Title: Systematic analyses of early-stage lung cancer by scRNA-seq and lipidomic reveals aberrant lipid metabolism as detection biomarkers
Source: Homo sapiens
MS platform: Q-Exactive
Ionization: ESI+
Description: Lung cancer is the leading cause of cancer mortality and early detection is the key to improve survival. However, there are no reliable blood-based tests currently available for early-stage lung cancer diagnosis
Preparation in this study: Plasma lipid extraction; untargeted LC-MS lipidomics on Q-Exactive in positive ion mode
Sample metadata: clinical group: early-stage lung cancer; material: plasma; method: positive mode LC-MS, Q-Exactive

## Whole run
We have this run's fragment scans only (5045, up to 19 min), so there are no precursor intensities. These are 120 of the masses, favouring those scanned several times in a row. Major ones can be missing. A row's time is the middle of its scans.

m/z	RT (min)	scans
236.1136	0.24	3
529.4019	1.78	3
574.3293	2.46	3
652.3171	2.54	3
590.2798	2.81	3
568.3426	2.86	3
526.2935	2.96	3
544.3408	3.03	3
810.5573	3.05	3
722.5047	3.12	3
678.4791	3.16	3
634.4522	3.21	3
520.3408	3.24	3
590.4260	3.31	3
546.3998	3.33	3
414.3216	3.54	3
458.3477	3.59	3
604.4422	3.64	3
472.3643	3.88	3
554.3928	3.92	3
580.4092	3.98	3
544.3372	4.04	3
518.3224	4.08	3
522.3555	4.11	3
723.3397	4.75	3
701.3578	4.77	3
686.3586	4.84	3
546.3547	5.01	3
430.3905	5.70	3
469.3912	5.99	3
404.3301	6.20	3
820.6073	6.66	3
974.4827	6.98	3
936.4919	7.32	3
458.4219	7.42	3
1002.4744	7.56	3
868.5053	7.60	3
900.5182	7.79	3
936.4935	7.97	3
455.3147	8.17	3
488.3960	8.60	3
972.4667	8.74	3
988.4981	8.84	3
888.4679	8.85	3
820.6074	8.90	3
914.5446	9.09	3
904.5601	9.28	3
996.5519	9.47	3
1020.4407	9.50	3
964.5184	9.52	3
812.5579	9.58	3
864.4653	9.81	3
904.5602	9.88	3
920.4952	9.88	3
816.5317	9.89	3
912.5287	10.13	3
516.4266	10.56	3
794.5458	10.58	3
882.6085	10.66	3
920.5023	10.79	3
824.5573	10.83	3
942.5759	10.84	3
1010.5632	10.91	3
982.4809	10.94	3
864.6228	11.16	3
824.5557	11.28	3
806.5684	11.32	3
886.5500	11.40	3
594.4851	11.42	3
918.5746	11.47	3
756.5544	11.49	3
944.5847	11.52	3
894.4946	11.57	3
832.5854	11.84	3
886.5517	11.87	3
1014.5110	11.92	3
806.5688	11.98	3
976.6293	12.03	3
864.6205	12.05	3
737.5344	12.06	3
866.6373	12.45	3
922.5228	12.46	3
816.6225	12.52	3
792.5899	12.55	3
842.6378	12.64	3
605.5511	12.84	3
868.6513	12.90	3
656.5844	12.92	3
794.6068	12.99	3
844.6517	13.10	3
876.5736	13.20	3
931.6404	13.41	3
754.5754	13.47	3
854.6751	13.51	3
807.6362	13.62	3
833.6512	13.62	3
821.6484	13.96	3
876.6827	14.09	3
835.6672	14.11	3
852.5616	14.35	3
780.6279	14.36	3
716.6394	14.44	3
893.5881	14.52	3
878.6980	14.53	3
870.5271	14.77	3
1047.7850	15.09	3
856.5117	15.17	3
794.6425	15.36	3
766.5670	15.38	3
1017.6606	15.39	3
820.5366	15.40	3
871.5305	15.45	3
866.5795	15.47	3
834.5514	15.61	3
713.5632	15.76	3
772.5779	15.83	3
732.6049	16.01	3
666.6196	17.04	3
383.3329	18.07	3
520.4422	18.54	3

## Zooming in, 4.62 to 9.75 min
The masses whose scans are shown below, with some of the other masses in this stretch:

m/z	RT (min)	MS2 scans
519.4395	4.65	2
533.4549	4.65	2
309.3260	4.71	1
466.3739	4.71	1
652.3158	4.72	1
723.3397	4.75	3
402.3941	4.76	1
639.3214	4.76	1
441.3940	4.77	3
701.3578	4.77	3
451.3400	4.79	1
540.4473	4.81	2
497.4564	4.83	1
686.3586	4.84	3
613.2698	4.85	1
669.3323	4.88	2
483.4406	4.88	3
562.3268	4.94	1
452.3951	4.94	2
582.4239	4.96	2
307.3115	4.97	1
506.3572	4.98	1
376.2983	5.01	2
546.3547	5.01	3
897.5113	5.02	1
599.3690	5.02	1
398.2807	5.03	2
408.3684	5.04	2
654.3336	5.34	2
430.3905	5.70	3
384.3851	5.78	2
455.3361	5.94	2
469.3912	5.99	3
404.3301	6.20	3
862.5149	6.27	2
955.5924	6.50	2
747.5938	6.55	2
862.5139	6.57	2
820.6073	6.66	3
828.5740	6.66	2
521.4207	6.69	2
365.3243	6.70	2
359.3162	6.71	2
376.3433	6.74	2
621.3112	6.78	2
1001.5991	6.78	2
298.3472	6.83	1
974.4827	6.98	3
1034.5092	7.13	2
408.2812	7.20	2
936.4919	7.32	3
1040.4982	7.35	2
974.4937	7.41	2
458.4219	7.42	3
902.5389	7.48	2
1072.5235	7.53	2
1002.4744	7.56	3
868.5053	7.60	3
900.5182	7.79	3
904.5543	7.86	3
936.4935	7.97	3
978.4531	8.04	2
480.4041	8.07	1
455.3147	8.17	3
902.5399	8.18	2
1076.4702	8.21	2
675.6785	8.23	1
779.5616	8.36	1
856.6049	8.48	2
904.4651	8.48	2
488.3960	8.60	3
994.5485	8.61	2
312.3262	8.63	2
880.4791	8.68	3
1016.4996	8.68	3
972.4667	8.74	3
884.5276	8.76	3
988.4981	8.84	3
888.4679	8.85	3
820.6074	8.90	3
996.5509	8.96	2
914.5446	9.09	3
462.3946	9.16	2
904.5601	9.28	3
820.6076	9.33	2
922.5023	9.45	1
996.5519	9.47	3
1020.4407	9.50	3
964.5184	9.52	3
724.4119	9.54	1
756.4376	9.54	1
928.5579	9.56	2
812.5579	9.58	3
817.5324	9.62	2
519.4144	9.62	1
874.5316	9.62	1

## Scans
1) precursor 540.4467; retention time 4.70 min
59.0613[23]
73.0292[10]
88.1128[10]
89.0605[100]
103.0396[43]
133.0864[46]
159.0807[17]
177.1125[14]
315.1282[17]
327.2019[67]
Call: [M+NH4]+ of C28H58O8; a weak lead is CCCCCCCCCCCCCCOCCOCCOCCOCCOCCOCCOCCO or something close to it. Confidence 0.56.
Assigned peaks:
  327.2019 C14H31O8+
  159.0807 C11H11O+
  103.0396 C4H7O3+
  73.0292 C3H5O2+

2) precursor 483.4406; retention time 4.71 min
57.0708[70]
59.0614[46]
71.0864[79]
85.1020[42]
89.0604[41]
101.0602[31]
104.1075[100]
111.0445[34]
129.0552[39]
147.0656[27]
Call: Tentative composition C30H59O4+. Confidence 0.72. Class: Fatty Acyls. This scan alone may not settle the call.
Assigned peaks:
  147.0656 C6H11O4+
  129.0552 C6H9O3+
  111.0445 C6H7O2+
  101.0602 C5H9O2+
  85.1020 C6H13+
  71.0864 C5H11+
  57.0708 C4H9+

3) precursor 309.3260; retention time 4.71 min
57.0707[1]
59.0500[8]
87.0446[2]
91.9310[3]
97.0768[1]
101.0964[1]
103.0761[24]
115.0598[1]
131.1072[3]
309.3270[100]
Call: Small ions: 87.0446 C4H7O2+, 59.0500 C3H7O+. Formula: undetermined. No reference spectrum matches.

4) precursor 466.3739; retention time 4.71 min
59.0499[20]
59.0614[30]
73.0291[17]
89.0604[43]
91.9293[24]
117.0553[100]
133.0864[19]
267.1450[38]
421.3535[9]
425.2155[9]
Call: [M+NH4]+ of C24H48O7; a weak lead is CCCCCCCCCCCCCOCCOCCOCCOCCOCC(=O)OC or something close to it. Confidence 0.56.
Assigned peaks:
  421.3535 C23H49O6+ (CH3NO lost)
  267.1450 C11H23O7+
  117.0553 C5H9O3+
  73.0291 C3H5O2+
  59.0499 C3H7O+

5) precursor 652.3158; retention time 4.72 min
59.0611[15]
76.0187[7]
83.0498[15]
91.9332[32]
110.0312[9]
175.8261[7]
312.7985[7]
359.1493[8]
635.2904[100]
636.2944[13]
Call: Losses from the precursor: NH3 to 635.2904. Small ions: 59.0611 C2H7N2+. Formula: undetermined. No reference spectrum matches.

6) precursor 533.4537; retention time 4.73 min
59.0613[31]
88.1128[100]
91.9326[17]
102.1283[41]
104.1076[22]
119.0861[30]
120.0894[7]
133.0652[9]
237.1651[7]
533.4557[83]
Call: The ion is C32H62NaO4+. Another ion of the same compound would help confirm this. Much of the strong signal is not assigned to this ion.

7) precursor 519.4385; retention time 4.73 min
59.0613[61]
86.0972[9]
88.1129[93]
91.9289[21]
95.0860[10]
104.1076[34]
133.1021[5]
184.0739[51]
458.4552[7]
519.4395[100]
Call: Small ions: 133.1021 C10H13+, 104.1076 C5H14NO+, 95.0860 C7H11+, 88.1129 C5H14N+, 86.0972 C5H12N+, 59.0613 C2H7N2+. Often a marker: 104.1076 (choline); isomers are possible. Formula: undetermined. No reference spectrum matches.

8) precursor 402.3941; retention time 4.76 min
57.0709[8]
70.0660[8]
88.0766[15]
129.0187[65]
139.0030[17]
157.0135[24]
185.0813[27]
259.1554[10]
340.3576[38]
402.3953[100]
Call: Small ions: 88.0766 C4H10NO+, 70.0660 C4H8N+, 57.0709 C4H9+. Formula: undetermined. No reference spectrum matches.

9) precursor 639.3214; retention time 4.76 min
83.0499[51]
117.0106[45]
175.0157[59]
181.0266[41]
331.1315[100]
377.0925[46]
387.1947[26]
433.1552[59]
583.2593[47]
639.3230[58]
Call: Losses from the precursor: C4H8 to 583.2593. Formula: undetermined. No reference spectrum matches.

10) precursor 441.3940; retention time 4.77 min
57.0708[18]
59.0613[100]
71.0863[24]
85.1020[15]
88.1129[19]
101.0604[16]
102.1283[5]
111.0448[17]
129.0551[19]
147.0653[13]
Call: C27H53O4+; most likely C27H52O4 as [M+H]+. No structure assigned. Confidence 0.90.
Assigned peaks:
  147.0653 C6H11O4+
  129.0551 C6H9O3+
  111.0448 C6H7O2+
  101.0604 C5H9O2+
  85.1020 C6H13+
  71.0863 C5H11+
  57.0708 C4H9+
Ranked candidates for C27H52O4 [M+H]+:
  CCCCCCCCCCCCCOC(=O)CCCCC(=O)OCCCCCCCC (in silico): 14%
  other: 86%

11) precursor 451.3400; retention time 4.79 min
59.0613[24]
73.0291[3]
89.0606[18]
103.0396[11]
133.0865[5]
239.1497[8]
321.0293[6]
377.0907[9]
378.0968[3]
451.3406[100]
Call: Small ions: 103.0396 C4H7O3+, 89.0606 C4H9O2+, 73.0291 C3H5O2+, 59.0613 C2H7N2+. Often a marker: 89.0606 (polyethylene glycol unit); isomers are possible. Formula: undetermined. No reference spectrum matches.

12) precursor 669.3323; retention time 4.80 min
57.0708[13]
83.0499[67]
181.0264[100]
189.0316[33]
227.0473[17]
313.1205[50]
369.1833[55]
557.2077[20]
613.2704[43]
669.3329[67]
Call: C34H55O9P2+; most likely C34H54O9P2 as [M+H]+. No structure assigned. Confidence 0.84.
Assigned peaks:
  669.3329 C34H55O9P2+ precursor
  613.2704 C30H47O9P2+ (C4H8 lost)
  557.2077 C26H39O9P2+
  369.1833 C19H30O5P+
  313.1205 C15H22O5P+
  227.0473 C10H12O4P+
  189.0316 C7H10O4P+
  181.0264 C5H10O5P+
  83.0499 C5H7O+
  57.0708 C4H9+
Ranked candidates for C34H54O9P2 [M+H]+:
  COP(=O)(OCC1(CO)COP(=O)(Oc2ccc(C(C)(C)C)cc2C(C)(C)C)OC1)Oc1ccc(C(C)(C)C)cc1C(C)(C)C (in silico): 19%
  other: 81%

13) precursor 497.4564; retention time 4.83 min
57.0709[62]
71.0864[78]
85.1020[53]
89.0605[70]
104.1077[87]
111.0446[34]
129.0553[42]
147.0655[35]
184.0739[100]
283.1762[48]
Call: Small ions: 104.1077 C5H14NO+, 89.0605 C4H9O2+, 85.1020 C6H13+, 71.0864 C5H11+, 57.0709 C4H9+. Often a marker: 104.1077 (choline), 89.0605 (polyethylene glycol unit); isomers are possible. Formula: undetermined. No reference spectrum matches.

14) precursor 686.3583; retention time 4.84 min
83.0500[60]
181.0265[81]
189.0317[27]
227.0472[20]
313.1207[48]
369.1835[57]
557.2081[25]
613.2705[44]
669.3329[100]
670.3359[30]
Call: Comes out with scan 12, and the two masses fit one molecule, C34H54O9P2, as [M+H]+ there and [M+NH4]+ here. So this ion is probably C34H58NO9P2+.
Assigned peaks:
  669.3329 C34H55O9P2+ (NH3 lost)
  613.2705 C30H47O9P2+ (C4H11N lost)
  557.2081 C26H39O9P2+
  369.1835 C19H30O5P+
  313.1207 C15H22O5P+
  227.0472 C10H12O4P+
  189.0317 C7H10O4P+
  181.0265 C5H10O5P+
  83.0500 C5H7O+

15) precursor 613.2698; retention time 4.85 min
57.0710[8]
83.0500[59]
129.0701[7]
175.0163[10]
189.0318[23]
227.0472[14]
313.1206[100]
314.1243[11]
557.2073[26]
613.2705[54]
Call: Losses from the precursor: C4H8 to 557.2073. Small ions: 129.0701 C10H9+, 57.0710 C4H9+. Formula: undetermined. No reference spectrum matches.

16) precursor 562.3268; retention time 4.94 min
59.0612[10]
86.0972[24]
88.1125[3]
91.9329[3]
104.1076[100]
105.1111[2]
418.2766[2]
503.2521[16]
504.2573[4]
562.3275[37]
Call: A weak lead: LPC 18:0, C26H54NO7P, [M+K]+. Confidence 0.55.
Assigned peaks:
  562.3275 C26H54KNO7P+ precursor
  104.1076 C5H14NO+
  86.0972 C5H12N+

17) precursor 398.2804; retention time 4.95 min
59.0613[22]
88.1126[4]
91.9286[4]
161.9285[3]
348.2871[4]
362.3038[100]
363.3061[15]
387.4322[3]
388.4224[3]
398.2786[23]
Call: Losses from the precursor: HCl to 362.3038. Small ions: 59.0613 C2H7N2+. Formula: undetermined. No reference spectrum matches.

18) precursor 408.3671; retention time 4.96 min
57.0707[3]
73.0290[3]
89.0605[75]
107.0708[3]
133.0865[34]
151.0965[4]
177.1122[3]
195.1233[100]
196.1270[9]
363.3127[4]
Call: [M+NH4]+ of C22H46O5; a weak lead is 2-[2-[2-(2-tetradecoxyethoxy)ethoxy]ethoxy]ethanol, CCCCCCCCCCCCCCOCCOCCOCCOCCO or something close to it. Confidence 0.63.
Assigned peaks:
  195.1233 C8H19O5+

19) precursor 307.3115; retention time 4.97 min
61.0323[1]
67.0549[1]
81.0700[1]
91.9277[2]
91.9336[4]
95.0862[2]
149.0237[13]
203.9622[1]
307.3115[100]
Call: Small ions: 95.0862 C7H11+, 81.0700 C6H9+, 67.0549 C5H7+. Formula: undetermined. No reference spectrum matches.

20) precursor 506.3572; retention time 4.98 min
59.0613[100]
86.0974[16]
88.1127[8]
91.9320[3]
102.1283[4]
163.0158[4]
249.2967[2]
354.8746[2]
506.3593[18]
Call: Small ions: 88.1127 C5H14N+, 86.0974 C5H12N+, 59.0613 C2H7N2+. Often a marker: 86.0974 (leucine or isoleucine immonium); isomers are possible. Formula: undetermined. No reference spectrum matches.

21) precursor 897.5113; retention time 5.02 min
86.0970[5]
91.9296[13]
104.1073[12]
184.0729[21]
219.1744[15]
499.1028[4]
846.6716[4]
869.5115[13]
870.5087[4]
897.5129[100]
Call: Losses from the precursor: HCN to 870.5087. Small ions: 104.1073 C5H14NO+, 86.0970 C5H12N+. Often a marker: 104.1073 (choline); isomers are possible. Formula: undetermined. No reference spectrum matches.

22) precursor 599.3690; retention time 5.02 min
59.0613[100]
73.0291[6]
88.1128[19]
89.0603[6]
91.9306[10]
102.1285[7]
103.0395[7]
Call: Small ions: 103.0395 C4H7O3+, 102.1285 C6H16N+, 89.0603 C4H9O2+, 88.1128 C5H14N+, 73.0291 C3H5O2+, 59.0613 C2H7N2+. Formula: undetermined. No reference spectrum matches.

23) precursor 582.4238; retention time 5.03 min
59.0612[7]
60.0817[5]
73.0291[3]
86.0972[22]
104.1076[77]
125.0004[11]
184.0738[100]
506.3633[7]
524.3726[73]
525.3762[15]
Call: Small ions: 104.1076 C5H14NO+, 86.0972 C5H12N+, 60.0817 C3H10N+, 59.0612 C2H7N2+. Often a marker: 104.1076 (choline); isomers are possible. Formula: undetermined. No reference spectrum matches.

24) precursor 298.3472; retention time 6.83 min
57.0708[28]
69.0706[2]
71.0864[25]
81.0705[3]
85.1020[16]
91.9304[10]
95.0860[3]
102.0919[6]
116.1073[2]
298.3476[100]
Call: The ion is C20H44N+. Confidence 1.00.
Assigned peaks:
  298.3476 C20H44N+ precursor
  85.1020 C6H13+
  71.0864 C5H11+
  69.0706 C5H9+
  57.0708 C4H9+

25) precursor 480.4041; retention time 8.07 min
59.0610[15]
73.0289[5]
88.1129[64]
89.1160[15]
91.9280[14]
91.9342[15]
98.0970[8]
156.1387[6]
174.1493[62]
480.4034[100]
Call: The ion is C27H55NNaO4+. Confidence 0.96. Class: Fatty Acyls. Another ion of the same compound would help confirm this.
Assigned peaks:
  480.4034 C27H55NNaO4+ precursor
  174.1493 C9H20NO2+
  156.1387 C9H18NO+
  98.0970 C6H12N+
  88.1129 C5H14N+
  73.0289 C3H5O2+

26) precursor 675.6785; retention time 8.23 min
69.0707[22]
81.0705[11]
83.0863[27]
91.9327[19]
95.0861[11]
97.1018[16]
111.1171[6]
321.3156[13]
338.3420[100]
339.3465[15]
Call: The ion is C44H87N2O2+. Confidence 0.96.
Assigned peaks:
  338.3420 C22H44NO+
  321.3156 C22H41O+
  111.1171 C8H15+
  97.1018 C7H13+
  95.0861 C7H11+
  83.0863 C6H11+
  81.0705 C6H9+
  69.0707 C5H9+

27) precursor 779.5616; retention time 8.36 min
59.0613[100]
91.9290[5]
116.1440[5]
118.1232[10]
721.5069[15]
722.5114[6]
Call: Small ions: 118.1232 C6H16NO+, 116.1440 C7H18N+, 59.0613 C2H7N2+. Formula: undetermined. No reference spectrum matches.

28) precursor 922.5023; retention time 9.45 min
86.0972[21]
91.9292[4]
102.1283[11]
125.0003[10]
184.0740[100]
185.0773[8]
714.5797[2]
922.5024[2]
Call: Small ions: 102.1283 C6H16N+, 86.0972 C5H12N+. Formula: undetermined. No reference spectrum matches.

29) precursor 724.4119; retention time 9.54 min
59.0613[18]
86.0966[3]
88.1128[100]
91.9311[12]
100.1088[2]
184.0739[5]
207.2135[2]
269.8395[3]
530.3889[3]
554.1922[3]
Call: Small ions: 88.1128 C5H14N+, 59.0613 C2H7N2+. Formula: undetermined. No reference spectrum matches.

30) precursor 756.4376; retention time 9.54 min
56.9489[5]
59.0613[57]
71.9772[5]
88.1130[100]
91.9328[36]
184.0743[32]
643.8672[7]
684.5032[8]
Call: Small ions: 88.1130 C5H14N+, 59.0613 C2H7N2+. Formula: undetermined. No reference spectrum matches.

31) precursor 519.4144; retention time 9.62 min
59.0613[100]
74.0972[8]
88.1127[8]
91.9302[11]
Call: Small ions: 88.1127 C5H14N+, 74.0972 C4H12N+, 59.0613 C2H7N2+. Formula candidates: C31H55N2O4+ 0.13. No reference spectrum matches.

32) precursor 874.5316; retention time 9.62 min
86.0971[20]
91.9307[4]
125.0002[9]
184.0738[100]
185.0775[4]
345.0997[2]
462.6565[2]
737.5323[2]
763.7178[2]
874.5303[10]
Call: Tentative composition C48H77NO11P+. Confidence 0.68.
Assigned peaks:
  874.5303 C48H77NO11P+ precursor
  184.0738 C5H15NO4P+
  125.0002 C2H6O4P+
  86.0971 C5H12N+

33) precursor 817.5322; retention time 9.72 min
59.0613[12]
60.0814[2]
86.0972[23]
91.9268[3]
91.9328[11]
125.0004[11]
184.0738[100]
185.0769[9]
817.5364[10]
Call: Small ions: 86.0972 C5H12N+, 59.0613 C2H7N2+. Formula: undetermined. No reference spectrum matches.

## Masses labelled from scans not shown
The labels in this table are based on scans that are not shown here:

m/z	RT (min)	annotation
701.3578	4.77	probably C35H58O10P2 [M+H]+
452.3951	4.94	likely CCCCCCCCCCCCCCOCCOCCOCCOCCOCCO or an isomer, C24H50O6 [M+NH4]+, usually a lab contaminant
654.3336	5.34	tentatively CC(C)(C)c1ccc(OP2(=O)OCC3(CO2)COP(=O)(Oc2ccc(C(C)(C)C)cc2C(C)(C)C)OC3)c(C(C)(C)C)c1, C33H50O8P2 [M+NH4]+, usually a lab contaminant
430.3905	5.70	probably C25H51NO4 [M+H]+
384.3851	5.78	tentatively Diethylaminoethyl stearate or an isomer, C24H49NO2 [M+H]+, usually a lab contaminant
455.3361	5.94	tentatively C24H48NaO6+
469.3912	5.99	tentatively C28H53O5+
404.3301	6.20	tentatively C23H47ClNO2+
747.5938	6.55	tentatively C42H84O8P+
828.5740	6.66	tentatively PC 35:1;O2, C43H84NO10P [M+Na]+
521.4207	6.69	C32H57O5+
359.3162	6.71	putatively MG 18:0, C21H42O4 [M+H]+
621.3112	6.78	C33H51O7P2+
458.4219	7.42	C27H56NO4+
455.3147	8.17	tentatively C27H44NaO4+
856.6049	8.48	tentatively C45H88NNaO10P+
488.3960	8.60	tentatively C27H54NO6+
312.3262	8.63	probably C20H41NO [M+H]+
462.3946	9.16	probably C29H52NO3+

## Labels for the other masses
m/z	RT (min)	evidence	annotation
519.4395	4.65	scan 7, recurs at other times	no label (perhaps background, or a peak's tail)
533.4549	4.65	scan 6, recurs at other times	probably C32H62NaO4+ (the spectrum may be mixed) (perhaps background, or a peak's tail)
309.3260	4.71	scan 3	no label
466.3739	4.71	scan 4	tentatively CCCCCCCCCCCCCOCCOCCOCCOCCOCC(=O)OC or an isomer, C24H48O7 [M+NH4]+, usually a lab contaminant
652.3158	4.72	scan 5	no label
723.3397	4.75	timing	probably [M+Na]+ of the molecule that gives 701.3578 (C35H58O10P2)
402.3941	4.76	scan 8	no label
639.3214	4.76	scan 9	no label
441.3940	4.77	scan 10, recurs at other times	probably C27H52O4 [M+H]+ (perhaps background, or a peak's tail)
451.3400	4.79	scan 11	no label
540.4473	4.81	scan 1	tentatively CCCCCCCCCCCCCCOCCOCCOCCOCCOCCOCCOCCO or an isomer, C28H58O8 [M+NH4]+, usually a lab contaminant
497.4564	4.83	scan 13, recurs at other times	no label (perhaps background, or a peak's tail)
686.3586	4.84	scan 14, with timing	probably [M+NH4]+ of the molecule that gives 669.3323 (C34H54O9P2)
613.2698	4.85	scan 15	no label
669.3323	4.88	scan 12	probably C34H54O9P2 [M+H]+
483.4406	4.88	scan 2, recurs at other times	tentatively C30H59O4+ (perhaps background, or a peak's tail)
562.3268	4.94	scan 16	tentatively LPC 18:0, C26H54NO7P [M+K]+
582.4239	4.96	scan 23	no label
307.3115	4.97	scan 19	no label
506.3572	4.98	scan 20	no label
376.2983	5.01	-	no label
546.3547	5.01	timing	probably [M+Na]+ of the molecule that gives 562.3268 (tentatively LPC 18:0)
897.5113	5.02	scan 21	no label
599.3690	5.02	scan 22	no label
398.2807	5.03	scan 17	no label
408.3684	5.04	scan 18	tentatively 2-[2-[2-(2-tetradecoxyethoxy)ethoxy]ethoxy]ethanol or an isomer, C22H46O5 [M+NH4]+, usually a lab contaminant
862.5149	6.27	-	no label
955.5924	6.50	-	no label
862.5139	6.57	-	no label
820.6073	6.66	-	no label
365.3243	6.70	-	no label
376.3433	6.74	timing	probably [M+NH4]+ of the molecule that gives 359.3162 (putatively MG 18:0)
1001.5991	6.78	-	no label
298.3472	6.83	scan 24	C20H44N+
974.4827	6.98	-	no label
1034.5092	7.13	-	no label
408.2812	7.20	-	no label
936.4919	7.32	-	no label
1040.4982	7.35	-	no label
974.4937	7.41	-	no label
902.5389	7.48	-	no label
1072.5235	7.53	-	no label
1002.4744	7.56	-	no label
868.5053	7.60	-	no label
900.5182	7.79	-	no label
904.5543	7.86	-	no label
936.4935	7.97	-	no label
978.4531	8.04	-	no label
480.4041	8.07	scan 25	probably C27H55NNaO4+
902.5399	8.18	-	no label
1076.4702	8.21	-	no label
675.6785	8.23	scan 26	C44H87N2O2+
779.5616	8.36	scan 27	no label
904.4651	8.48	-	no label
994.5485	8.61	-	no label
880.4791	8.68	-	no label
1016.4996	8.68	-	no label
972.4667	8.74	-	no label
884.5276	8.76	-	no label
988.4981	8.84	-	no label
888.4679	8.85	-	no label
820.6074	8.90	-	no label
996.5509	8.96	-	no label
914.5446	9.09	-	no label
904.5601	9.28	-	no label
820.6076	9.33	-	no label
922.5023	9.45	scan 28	no label
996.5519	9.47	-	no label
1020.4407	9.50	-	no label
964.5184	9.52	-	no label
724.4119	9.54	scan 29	no label
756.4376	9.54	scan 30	no label
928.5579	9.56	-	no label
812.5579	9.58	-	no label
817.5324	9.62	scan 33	no label
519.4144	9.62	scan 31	no label
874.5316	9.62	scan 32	tentatively C48H77NO11P+

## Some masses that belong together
- At 4.77 min, 2 masses probably come from one molecule, C35H58O10P2: 701.3578 [M+H]+ and 723.3397 [M+Na]+.
- At 4.88 min, 2 masses probably come from one molecule, C34H54O9P2: 669.3323 [M+H]+ and 686.3586 [M+NH4]+.
- At 4.94 min, 2 masses probably come from one molecule, tentatively LPC 18:0 (C26H54NO7P): 562.3268 [M+K]+ and 546.3547 [M+Na]+.
- At 6.71 min, 2 masses probably come from one molecule, putatively MG 18:0 (C21H42O4): 359.3162 [M+H]+ and 376.3433 [M+NH4]+.